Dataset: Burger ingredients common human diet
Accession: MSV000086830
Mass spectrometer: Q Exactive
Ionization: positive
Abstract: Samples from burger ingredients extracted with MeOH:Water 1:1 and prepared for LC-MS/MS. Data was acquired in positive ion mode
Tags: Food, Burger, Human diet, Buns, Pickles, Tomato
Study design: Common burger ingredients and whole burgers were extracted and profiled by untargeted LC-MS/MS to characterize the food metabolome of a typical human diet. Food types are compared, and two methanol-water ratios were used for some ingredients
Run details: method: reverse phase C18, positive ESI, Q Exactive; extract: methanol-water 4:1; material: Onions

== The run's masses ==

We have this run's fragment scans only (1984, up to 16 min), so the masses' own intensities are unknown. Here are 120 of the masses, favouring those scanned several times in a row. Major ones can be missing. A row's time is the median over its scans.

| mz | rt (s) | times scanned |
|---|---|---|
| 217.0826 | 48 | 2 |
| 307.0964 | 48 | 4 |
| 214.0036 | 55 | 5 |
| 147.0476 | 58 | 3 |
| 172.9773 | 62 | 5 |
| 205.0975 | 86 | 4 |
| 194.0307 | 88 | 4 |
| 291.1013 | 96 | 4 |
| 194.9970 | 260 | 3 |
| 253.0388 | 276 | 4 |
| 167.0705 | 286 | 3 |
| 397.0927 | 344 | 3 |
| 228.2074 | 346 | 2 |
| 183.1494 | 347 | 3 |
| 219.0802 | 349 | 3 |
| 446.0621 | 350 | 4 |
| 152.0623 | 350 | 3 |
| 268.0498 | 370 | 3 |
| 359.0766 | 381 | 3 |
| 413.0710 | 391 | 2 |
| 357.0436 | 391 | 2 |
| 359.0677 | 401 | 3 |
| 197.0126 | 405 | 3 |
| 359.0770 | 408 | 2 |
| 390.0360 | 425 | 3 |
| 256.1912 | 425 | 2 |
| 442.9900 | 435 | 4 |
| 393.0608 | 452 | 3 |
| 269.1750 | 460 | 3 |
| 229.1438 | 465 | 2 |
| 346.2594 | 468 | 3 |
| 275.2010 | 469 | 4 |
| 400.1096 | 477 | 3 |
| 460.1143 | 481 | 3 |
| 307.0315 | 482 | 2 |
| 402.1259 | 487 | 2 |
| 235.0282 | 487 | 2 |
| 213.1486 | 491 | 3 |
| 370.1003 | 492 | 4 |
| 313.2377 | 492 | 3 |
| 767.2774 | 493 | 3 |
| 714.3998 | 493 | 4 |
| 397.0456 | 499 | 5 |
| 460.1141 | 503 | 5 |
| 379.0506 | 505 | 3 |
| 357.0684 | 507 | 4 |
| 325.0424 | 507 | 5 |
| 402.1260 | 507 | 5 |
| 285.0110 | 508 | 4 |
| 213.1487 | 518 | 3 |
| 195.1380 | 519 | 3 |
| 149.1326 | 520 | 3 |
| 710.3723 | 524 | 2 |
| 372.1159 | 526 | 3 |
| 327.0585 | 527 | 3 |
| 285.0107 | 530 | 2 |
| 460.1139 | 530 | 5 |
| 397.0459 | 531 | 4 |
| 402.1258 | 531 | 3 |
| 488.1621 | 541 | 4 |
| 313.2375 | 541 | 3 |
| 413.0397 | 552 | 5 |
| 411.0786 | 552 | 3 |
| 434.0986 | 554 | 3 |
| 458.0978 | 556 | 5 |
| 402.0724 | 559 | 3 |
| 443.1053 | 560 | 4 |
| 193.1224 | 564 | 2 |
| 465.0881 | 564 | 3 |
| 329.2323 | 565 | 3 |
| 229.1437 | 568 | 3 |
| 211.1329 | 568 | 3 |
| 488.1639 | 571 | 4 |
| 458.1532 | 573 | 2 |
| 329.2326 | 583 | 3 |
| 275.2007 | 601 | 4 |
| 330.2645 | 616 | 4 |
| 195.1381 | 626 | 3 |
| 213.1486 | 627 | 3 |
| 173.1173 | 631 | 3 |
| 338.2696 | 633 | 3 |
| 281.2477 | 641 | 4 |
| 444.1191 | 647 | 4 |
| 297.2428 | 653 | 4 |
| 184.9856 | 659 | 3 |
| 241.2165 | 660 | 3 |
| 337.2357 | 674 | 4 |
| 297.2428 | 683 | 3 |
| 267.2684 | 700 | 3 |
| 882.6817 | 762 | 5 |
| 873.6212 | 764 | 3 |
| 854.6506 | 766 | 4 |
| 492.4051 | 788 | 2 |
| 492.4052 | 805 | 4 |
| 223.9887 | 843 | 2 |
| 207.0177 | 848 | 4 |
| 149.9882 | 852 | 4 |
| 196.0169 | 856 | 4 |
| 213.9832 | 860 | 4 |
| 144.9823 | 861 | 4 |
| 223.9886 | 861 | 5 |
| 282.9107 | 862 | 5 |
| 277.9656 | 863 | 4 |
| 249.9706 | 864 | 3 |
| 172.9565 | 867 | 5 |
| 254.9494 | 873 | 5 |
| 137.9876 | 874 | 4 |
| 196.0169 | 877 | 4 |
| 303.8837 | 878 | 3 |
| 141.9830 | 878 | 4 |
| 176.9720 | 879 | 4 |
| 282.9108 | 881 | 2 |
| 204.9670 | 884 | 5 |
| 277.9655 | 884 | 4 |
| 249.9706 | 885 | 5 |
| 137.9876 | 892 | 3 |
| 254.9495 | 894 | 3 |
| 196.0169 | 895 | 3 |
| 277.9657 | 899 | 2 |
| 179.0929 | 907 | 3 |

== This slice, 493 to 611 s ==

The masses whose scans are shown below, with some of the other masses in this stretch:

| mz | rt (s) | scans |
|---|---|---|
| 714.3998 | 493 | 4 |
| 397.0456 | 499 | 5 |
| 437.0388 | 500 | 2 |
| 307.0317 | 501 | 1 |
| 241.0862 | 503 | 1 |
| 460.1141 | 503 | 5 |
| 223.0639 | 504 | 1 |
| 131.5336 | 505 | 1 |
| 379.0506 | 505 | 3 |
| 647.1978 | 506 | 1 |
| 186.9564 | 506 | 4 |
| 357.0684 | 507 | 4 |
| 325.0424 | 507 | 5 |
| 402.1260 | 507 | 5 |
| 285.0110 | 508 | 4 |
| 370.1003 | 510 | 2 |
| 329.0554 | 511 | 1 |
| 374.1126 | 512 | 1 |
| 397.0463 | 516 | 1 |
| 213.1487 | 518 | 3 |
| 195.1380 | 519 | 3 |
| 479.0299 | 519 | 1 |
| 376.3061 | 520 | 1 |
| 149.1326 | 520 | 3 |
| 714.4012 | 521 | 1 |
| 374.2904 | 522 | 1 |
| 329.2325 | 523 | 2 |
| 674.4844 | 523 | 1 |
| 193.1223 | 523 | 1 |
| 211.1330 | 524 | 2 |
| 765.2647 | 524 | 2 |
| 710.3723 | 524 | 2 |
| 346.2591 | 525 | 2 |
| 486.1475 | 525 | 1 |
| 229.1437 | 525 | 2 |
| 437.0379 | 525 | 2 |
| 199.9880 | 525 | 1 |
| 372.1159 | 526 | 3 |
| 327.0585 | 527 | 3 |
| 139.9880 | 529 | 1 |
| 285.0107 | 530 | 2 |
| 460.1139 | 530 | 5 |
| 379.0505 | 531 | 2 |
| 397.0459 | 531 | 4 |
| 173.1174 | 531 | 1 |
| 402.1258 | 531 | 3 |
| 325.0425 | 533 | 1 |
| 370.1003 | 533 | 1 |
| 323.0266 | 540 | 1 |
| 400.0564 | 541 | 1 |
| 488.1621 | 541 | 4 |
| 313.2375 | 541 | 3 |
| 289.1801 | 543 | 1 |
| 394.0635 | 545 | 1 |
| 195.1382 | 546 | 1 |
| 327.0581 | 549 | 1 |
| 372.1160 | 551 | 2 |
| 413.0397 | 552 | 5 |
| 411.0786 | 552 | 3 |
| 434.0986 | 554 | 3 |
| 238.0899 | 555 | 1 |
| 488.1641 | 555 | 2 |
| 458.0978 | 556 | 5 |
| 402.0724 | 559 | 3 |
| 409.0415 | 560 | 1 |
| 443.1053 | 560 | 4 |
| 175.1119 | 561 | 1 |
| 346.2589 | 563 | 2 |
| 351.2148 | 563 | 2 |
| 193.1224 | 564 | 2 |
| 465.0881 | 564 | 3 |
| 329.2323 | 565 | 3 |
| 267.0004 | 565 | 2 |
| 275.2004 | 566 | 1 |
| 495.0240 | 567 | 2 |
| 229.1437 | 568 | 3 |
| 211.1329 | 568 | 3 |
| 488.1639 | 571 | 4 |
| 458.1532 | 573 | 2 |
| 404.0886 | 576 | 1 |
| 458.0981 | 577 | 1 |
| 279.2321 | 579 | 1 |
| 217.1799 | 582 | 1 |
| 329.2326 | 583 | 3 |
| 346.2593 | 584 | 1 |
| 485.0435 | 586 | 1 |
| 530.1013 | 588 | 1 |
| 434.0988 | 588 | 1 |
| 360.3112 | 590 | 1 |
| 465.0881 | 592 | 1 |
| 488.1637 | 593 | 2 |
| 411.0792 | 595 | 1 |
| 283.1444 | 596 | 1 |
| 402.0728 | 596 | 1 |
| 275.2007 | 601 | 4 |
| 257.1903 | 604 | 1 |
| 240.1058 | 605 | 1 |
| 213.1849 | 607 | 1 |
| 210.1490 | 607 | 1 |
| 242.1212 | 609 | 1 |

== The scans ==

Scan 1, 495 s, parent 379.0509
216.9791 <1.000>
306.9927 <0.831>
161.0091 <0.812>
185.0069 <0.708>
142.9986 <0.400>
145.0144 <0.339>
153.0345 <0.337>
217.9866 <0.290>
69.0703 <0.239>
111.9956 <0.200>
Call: Small ions: 69.0703 C5H9+.

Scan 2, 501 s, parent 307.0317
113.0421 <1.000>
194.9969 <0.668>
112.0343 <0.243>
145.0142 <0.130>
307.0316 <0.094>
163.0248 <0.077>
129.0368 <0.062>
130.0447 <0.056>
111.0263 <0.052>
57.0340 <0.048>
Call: Ranked ion formulas (unconfirmed): C12H11N4O2S2+, score 0.32.

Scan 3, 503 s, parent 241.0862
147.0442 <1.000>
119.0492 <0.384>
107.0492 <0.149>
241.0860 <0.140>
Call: The ion is C15H13O3+. Confidence 1.00.
Assigned peaks:
241.0860: C15H13O3+ (precursor)
147.0442: C9H7O2+ loss of C6H6O
119.0492: C8H7O+
107.0492: C7H7O+
Chance of each structure for C15H12O3 [M+H]+:
3-(4-hydroxyphenyl)-2,3-dihydrochromen-4-one, O=C1c2ccccc2OCC1c1ccc(O)cc1: 9%
3-(4-hydroxyphenyl)-3,4-dihydrochromen-2-one, O=C1Oc2ccccc2CC1c1ccc(O)cc1: 3%
not listed: 88%

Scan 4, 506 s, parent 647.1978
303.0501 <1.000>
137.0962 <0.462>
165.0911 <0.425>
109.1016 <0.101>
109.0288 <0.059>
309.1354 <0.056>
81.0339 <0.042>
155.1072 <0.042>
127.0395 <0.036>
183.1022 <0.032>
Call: The ion is C31H35O15+. Confidence 0.97. Class: Flavonoids.
Assigned peaks:
303.0501: C15H11O7+
165.0911: C10H13O2+
155.1072: C9H15O2+
137.0962: C9H13O+
109.1016: C8H13+
109.0288: C6H5O2+
81.0339: C5H5O+

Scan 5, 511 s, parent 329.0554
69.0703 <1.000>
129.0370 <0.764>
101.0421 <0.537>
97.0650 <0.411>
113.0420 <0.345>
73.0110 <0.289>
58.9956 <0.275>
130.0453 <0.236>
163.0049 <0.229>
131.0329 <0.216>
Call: Ranked ion formulas (unconfirmed): C11H13N4O6S+, score 0.67. Top candidate: [M+H]+ of C11H12N4O6S. If C11H13N4O6S+: fragment formulas: 129.0370 C6H9OS+, 113.0420 C6H9S+, 101.0421 C5H9S+, 97.0650 C6H9O+, 73.0110 C3H5S+, 69.0703 C5H9+, 58.9956 C2H3S+.

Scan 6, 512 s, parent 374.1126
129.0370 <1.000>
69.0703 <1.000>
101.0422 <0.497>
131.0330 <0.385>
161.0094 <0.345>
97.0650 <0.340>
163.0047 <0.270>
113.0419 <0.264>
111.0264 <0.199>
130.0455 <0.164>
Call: Small ions: 97.0650 C6H9O+, 69.0703 C5H9+.

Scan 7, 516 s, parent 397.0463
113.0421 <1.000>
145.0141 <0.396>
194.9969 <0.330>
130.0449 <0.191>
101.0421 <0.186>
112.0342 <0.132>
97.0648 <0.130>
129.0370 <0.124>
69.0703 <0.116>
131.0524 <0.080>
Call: Small ions: 97.0648 C6H9O+, 69.0703 C5H9+.

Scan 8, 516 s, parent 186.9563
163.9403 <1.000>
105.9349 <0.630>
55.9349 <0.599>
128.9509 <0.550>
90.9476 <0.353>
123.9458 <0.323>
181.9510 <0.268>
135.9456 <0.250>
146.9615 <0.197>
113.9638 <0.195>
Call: Likely inorganic or metal-containing ion. Confidence 0.80.

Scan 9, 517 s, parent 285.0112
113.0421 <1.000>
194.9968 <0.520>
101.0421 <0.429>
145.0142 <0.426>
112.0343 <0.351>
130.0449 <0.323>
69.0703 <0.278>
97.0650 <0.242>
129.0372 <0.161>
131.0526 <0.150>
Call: Ranked ion formulas (unconfirmed): C9H9N4O3S2+, score 0.80. Top candidate: [M+H]+ of C9H8N4O3S2. If C9H9N4O3S2+: fragment formulas: 129.0372 C6H9OS+, 113.0421 C6H9S+, 97.0650 C6H9O+.

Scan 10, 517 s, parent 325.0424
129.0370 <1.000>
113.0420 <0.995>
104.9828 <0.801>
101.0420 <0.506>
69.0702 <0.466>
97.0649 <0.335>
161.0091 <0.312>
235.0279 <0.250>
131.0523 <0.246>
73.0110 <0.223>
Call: Ranked ion formulas (unconfirmed): C12H13N4O3S2+, score 0.79. Top candidate: [M+H]+ of C12H12N4O3S2. If C12H13N4O3S2+: fragment formulas: 235.0279 C9H7N4O2S+, 129.0370 C6H9OS+, 113.0420 C6H9S+, 104.9828 C3H5S2+, 101.0420 C5H9S+, 97.0649 C6H9O+, 73.0110 C3H5S+, 69.0702 C5H9+.

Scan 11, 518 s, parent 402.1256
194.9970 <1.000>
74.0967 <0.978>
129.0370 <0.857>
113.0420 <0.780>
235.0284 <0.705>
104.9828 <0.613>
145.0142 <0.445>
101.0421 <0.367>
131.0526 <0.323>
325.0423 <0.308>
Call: Small ions: 74.0967 C4H12N+.

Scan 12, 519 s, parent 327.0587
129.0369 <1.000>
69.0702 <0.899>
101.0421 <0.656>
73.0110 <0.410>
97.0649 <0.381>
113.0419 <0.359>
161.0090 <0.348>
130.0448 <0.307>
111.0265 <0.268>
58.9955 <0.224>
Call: Small ions: 97.0649 C6H9O+, 69.0702 C5H9+. Ranked ion formulas (unconfirmed): C12H15N4O3S2+, score 0.29; C20H11N2OS+, score 0.11.

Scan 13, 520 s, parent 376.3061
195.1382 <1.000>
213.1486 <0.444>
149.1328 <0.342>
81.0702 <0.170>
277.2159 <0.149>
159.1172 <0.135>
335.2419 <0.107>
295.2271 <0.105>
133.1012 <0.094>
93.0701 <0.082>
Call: Tentative composition C20H42NO5+. Confidence 0.89.
Assigned peaks:
295.2271: C18H31O3+
277.2159: C18H29O2+
195.1382: C12H19O2+
159.1172: C12H15+
149.1328: C11H17+
133.1012: C10H13+
93.0701: C7H9+
81.0702: C6H9+
Chance of each structure for C20H38O5 [M+NH4]+:
11,13-dimethoxy-12-hydroxy-9-octadecenoic acid, CCCCCC(OC)C(O)C(C=CCCCCCCCC(=O)O)OC: 6%
9,12-dimethoxy-13-hydroxy-10-octadecenoic acid, CCCCCC(O)C(C=CC(CCCCCCCC(=O)O)OC)OC: 4%
not listed: 90%

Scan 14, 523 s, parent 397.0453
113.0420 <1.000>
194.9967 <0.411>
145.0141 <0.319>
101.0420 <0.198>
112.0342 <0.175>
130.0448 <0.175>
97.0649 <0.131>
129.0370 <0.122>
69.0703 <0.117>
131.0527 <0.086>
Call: Small ions: 97.0649 C6H9O+, 69.0703 C5H9+.

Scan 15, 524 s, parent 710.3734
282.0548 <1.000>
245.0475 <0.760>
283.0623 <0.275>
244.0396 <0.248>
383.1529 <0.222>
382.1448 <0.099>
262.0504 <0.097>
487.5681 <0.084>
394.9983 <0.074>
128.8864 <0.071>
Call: Ranked ion formulas (unconfirmed): C34H57NNaO13+, score 0.17.

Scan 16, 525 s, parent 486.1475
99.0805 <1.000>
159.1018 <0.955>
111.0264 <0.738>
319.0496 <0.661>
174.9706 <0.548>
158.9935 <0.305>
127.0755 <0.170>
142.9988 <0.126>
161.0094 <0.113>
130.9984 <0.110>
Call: Small ions: 159.1018 C8H15O3+, 127.0755 C7H11O2+, 99.0805 C6H11O+.

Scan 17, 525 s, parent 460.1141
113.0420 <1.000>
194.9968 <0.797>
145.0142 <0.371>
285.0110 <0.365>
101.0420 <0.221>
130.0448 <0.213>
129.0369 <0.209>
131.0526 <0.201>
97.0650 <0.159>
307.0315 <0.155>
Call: Small ions: 97.0650 C6H9O+.

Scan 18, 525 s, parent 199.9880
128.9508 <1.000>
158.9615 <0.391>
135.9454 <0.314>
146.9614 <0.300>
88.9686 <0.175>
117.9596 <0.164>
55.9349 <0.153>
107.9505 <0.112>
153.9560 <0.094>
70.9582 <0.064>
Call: Likely inorganic or metal-containing ion. Confidence 0.80.

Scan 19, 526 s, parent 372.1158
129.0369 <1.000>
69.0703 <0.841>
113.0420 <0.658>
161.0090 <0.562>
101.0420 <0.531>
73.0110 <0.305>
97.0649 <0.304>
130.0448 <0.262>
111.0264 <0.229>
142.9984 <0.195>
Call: Small ions: 97.0649 C6H9O+, 69.0703 C5H9+.

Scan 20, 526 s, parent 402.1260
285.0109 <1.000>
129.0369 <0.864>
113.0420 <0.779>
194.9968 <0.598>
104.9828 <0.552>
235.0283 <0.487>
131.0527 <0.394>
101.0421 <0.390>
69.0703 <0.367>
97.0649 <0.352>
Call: Small ions: 97.0649 C6H9O+, 69.0703 C5H9+. Ranked ion formulas (unconfirmed): C14H28NO8S2+, score 0.11.

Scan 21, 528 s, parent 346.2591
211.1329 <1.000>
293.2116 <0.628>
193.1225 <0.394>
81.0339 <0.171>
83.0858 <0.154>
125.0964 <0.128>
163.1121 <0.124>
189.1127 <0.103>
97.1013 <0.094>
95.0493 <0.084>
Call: C18H36NO5+; most likely C18H32O5 as [M+NH4]+. No structure assigned. Much of the strong signal is not assigned to this ion.

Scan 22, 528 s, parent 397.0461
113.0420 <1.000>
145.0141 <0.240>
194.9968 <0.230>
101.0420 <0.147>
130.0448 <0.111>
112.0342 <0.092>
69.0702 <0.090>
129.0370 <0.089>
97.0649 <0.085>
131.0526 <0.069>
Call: Small ions: 97.0649 C6H9O+, 69.0702 C5H9+. Ranked ion formulas (unconfirmed): C14H13N4O8S+, score 0.11.

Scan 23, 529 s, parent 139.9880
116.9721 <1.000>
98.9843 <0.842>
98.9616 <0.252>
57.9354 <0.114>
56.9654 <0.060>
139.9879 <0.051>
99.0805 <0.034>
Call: Likely inorganic or metal-containing ion. Confidence 0.80.

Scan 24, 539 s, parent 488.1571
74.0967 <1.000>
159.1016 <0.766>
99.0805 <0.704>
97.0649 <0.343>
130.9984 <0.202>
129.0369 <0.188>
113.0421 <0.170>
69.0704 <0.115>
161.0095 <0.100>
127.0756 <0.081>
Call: Small ions: 159.1016 C8H15O3+, 127.0756 C7H11O2+, 99.0805 C6H11O+, 97.0649 C6H9O+, 74.0967 C4H12N+, 69.0704 C5H9+.

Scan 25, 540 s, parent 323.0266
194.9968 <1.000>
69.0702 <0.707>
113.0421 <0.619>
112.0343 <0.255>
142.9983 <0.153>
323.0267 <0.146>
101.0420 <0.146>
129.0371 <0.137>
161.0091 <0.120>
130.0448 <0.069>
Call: Small ions: 69.0702 C5H9+. Ranked ion formulas (unconfirmed): C12H11N4O3S2+, score 0.44.

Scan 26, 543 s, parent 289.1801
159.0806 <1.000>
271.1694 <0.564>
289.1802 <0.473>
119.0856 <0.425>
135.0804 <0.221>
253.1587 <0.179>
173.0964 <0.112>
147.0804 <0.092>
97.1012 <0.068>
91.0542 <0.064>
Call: The ion is C18H25O3+. Confidence 1.00.
Assigned peaks:
289.1802: C18H25O3+ (precursor)
271.1694: C18H23O2+ loss of H2O
253.1587: C18H21O+ loss of 2 H2O
173.0964: C12H13O+
159.0806: C11H11O+
147.0804: C10H11O+
135.0804: C9H11O+
119.0856: C9H11+
97.1012: C7H13+
91.0542: C7H7+

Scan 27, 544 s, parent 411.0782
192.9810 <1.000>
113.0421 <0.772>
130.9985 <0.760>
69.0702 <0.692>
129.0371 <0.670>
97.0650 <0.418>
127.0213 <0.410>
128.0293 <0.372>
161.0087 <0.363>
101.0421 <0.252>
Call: Small ions: 97.0650 C6H9O+, 69.0702 C5H9+.

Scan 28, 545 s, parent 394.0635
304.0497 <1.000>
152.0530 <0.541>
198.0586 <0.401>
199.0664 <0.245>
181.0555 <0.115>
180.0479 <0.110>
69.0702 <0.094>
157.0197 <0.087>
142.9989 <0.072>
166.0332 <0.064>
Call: Small ions: 69.0702 C5H9+.

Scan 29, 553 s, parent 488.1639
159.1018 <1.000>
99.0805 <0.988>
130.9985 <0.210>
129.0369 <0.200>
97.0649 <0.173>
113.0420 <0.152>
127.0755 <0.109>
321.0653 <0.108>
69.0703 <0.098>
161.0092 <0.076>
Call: Small ions: 159.1018 C8H15O3+, 127.0755 C7H11O2+, 99.0805 C6H11O+, 97.0649 C6H9O+, 69.0703 C5H9+.

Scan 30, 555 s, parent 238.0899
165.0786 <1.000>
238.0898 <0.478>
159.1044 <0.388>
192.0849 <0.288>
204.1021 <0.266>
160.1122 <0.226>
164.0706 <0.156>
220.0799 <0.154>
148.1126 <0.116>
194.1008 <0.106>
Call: The ion is C12H16NO2S+. Confidence 0.91.
Assigned peaks:
238.0898: C12H16NO2S+ (precursor)
220.0799: C12H14NOS+ loss of H2O
204.1021: C12H14NO2+ loss of H2S
194.1008: C11H16NS+ loss of CO2
192.0849: C11H14NS+ loss of CH2O2
165.0786: C9H11NO2+•
164.0706: C9H10NO2+ loss of C3H6S
160.1122: C11H14N+ loss of CH2O2S
159.1044: C11H13N+•
148.1126: C10H14N+ loss of C2H2O2S

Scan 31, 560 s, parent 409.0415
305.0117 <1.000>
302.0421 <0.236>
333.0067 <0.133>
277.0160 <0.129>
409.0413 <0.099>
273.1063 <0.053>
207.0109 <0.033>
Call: Formula C18H16O7S2 ([M+H]+), rings plus double bonds: 11. No structure assigned.
Assigned peaks:
409.0413: C18H17O7S2+ (precursor)
333.0067: C15H9O7S+ loss of C3H8S
305.0117: C14H9O6S+
302.0421: C15H10O7+•
277.0160: C13H9O5S+

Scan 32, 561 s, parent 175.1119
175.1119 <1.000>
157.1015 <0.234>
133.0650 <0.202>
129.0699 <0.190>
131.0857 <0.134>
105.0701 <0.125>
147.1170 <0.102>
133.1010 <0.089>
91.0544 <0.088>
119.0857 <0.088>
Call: The ion is C12H15O+. Confidence 1.00.
Assigned peaks:
175.1119: C12H15O+ (precursor)
157.1015: C12H13+ loss of H2O
147.1170: C11H15+ loss of CO
133.1010: C10H13+ loss of C2H2O
133.0650: C9H9O+ loss of C3H6
131.0857: C10H11+ loss of C2H4O
129.0699: C10H9+ loss of C2H6O
119.0857: C9H11+ loss of C3H4O
105.0701: C8H9+ loss of C4H6O
91.0544: C7H7+ loss of C5H8O

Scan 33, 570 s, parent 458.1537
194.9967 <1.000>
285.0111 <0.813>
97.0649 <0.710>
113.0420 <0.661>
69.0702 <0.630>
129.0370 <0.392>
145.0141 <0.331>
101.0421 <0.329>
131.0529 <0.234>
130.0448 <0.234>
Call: Small ions: 97.0649 C6H9O+, 69.0702 C5H9+.

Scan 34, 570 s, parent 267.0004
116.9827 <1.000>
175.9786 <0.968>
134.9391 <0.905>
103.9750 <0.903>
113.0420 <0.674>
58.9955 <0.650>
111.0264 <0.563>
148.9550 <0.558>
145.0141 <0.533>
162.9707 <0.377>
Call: Not annotated.

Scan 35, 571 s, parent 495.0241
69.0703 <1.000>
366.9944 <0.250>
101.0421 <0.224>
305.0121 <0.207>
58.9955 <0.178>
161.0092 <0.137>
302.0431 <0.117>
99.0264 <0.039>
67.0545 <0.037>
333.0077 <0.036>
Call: Small ions: 69.0703 C5H9+. Ranked ion formulas (unconfirmed): C20H15O13S+, score 0.20.

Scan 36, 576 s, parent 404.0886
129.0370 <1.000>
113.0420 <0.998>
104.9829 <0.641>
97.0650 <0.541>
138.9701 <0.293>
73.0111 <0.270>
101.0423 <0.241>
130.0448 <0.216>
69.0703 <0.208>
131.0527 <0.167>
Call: Small ions: 97.0650 C6H9O+, 69.0703 C5H9+. Ranked ion formulas (unconfirmed): C22H18N3OS2+, score 0.30.

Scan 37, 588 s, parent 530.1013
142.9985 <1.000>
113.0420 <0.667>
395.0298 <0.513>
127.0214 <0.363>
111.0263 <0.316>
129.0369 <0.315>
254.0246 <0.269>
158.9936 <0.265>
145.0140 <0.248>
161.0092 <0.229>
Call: Ranked ion formulas (unconfirmed): C18H28NO13S2+, score 0.37.

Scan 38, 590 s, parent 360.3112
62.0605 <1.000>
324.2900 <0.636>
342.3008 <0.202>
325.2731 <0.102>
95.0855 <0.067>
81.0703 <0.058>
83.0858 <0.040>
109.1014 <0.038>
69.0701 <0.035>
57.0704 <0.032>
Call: C20H42NO4+; most likely C20H41NO4 as [M+H]+. No structure assigned. Confidence 0.99.
Assigned peaks:
342.3008: C20H40NO3+ loss of H2O
325.2731: C20H37O3+ loss of H2O + NH3
324.2900: C20H38NO2+ loss of 2 H2O
95.0855: C7H11+
83.0858: C6H11+
81.0703: C6H9+
62.0605: C2H8NO+
Chance of each structure for C20H41NO4 [M+H]+:
9,10-dihydroxy-N-(2-hydroxyethyl)octadecanamide, CCCCCCCCC(O)C(O)CCCCCCCC(=O)NCCO: 11%
not listed: 89%

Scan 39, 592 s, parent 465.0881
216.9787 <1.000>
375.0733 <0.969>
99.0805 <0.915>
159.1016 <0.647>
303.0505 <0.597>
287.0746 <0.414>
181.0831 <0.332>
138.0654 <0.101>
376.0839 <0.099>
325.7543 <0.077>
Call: Small ions: 159.1016 C8H15O3+, 99.0805 C6H11O+.

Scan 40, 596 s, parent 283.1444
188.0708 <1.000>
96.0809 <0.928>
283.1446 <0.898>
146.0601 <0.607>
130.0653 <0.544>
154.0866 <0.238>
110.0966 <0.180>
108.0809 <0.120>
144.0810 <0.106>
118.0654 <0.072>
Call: C17H19N2O2+; most likely C17H18N2O2 as [M+H]+. No structure assigned. Confidence 0.89. Class: Indoles and derivatives.
Assigned peaks:
283.1446: C17H19N2O2+ (precursor)
188.0708: C11H10NO2+ loss of C6H9N
154.0866: C8H12NO2+
146.0601: C9H8NO+
144.0810: C10H10N+
130.0653: C9H8N+
118.0654: C8H8N+
110.0966: C7H12N+
108.0809: C7H10N+
96.0809: C6H10N+
Chance of each structure for C17H18N2O2 [M+H]+:
2-(2,5-dimethylpyrrol-1-yl)-3-(1H-indol-3-yl)propanoic acid, Cc1ccc(C)n1C(Cc1c[nH]c2ccccc12)C(=O)O: 48%
2-(3,4-dimethylpyrrol-1-yl)-3-(1H-indol-3-yl)propanoic acid, Cc1cn(C(Cc2c[nH]c3ccccc23)C(=O)O)cc1C: 5%
not listed: 47%

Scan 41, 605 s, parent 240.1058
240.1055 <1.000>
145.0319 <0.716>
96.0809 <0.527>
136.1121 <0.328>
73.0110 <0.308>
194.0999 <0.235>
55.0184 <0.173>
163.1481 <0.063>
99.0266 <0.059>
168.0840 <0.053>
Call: The ion is C12H18NO2S+. Confidence 0.92. Class: Carboxylic acids and derivatives.
Assigned peaks:
240.1055: C12H18NO2S+ (precursor)
194.0999: C11H16NS+ loss of CH2O2
168.0840: C9H14NS+ loss of C3H4O2
145.0319: C6H9O2S+ loss of C6H9N
136.1121: C9H14N+
99.0266: C5H7S+
96.0809: C6H10N+
73.0110: C3H5S+
55.0184: C3H3O+

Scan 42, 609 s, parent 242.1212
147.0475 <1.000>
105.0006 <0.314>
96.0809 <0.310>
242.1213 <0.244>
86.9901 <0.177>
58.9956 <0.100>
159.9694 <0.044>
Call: Formula only (level 4): C12H19NO2S, [M+H]+.
Assigned peaks:
242.1213: C12H20NO2S+ (precursor)
147.0475: C6H11O2S+ loss of C6H9N
105.0006: C3H5O2S+
96.0809: C6H10N+
86.9901: C3H3OS+
58.9956: C2H3S+

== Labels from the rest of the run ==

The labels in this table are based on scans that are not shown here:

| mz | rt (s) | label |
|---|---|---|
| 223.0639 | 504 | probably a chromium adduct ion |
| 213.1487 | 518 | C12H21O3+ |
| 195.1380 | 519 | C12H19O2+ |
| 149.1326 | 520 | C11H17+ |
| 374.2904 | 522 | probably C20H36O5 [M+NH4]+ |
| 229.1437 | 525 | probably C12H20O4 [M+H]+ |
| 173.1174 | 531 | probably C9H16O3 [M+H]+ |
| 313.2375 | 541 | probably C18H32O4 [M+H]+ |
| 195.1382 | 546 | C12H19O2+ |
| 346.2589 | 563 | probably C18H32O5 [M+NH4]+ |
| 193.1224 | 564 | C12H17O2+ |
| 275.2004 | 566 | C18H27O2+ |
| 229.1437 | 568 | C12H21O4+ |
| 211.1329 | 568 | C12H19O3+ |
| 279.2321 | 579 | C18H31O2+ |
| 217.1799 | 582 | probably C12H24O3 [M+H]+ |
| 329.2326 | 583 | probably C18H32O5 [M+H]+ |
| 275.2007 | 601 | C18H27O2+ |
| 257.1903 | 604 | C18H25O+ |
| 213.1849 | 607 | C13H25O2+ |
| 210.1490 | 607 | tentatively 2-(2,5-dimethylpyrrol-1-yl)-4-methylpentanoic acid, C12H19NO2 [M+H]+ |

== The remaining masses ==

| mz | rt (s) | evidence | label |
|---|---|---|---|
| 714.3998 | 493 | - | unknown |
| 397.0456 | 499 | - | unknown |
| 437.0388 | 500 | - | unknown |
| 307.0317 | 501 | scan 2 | unknown |
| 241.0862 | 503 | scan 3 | C15H13O3+ |
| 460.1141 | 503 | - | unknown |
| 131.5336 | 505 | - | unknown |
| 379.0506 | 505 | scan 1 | unknown |
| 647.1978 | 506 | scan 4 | C31H35O15+ |
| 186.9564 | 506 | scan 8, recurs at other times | probably an inorganic or metal-containing ion (perhaps background, or a peak's tail) |
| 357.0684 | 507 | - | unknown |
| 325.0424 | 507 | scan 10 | unknown |
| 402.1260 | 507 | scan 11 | unknown |
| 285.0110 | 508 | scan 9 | unknown |
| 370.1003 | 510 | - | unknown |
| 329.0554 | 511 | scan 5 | unknown |
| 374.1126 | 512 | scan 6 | unknown |
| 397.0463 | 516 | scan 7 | unknown |
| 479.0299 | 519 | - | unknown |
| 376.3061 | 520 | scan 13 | tentatively C20H42NO5+ |
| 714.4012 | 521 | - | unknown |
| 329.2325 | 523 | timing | probably [M+H]+ of the molecule that gives 346.2591 (C18H32O5) |
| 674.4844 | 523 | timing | probably [2M+NH4]+ of the molecule that gives 346.2591 (C18H32O5) |
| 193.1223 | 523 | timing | probably [M+H-2H2O]+ of the molecule that gives 229.1437 (C12H20O4) |
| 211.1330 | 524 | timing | probably [M+H-H2O]+ of the molecule that gives 229.1437 (C12H20O4) |
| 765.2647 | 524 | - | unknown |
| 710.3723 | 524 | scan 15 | unknown |
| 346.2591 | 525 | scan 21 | probably C18H32O5 [M+NH4]+ (the spectrum may be mixed) |
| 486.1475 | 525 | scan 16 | unknown |
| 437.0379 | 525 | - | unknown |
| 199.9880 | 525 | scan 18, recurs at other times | probably an inorganic or metal-containing ion (perhaps background, or a peak's tail) |
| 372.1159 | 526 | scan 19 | unknown |
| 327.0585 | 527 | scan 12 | unknown |
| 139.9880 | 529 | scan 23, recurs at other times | probably an inorganic or metal-containing ion (perhaps background, or a peak's tail) |
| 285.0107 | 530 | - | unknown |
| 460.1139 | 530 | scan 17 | unknown |
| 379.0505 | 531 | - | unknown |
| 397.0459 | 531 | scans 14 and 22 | unknown |
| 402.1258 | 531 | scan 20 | unknown |
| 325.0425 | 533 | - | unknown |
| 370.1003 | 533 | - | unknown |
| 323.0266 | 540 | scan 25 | unknown |
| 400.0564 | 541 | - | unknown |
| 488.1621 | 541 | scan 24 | unknown |
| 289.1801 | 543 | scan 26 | C18H25O3+ |
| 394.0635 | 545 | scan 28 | unknown |
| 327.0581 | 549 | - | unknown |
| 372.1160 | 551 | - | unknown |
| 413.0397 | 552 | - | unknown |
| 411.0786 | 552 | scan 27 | unknown |
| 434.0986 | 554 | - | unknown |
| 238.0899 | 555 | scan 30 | C12H16NO2S+ |
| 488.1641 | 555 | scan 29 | unknown |
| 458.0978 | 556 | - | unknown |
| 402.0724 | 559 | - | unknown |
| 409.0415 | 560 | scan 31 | probably C18H16O7S2 [M+H]+ |
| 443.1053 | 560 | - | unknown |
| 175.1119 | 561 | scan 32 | C12H15O+ |
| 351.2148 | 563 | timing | probably [M+Na]+ of the molecule that gives 346.2589 (C18H32O5) |
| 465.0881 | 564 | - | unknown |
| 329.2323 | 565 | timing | probably [M+H]+ of the molecule that gives 346.2589 (C18H32O5) |
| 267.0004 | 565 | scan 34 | unknown |
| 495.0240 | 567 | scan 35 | unknown |
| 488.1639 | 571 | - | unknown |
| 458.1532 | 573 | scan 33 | unknown |
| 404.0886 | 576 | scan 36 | unknown |
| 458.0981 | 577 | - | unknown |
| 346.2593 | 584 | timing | probably [M+NH4]+ of the molecule that gives 329.2326 (C18H32O5) |
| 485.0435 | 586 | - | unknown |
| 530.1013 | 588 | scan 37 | unknown |
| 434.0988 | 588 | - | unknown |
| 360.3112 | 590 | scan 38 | probably C20H41NO4 [M+H]+ |
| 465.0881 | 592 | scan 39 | unknown |
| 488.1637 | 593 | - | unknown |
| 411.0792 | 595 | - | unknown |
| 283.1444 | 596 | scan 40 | probably C17H18N2O2 [M+H]+ |
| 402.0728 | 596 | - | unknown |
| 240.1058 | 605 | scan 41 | C12H18NO2S+ |
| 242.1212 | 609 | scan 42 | probably C12H19NO2S [M+H]+ |

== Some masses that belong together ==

- At 525 s, 3 masses probably come from one molecule, C18H32O5: 346.2591 [M+NH4]+, 329.2325 [M+H]+ and 674.4844 [2M+NH4]+.
- At 525 s, 3 masses probably come from one molecule, C12H20O4: 229.1437 [M+H]+, 211.1330 [M+H-H2O]+ and 193.1223 [M+H-2H2O]+.
- At 563 s, 3 masses probably come from one molecule, C18H32O5: 346.2589 [M+NH4]+, 329.2323 [M+H]+ and 351.2148 [M+Na]+.
- At 583 s, 2 masses probably come from one molecule, C18H32O5: 329.2326 [M+H]+ and 346.2593 [M+NH4]+.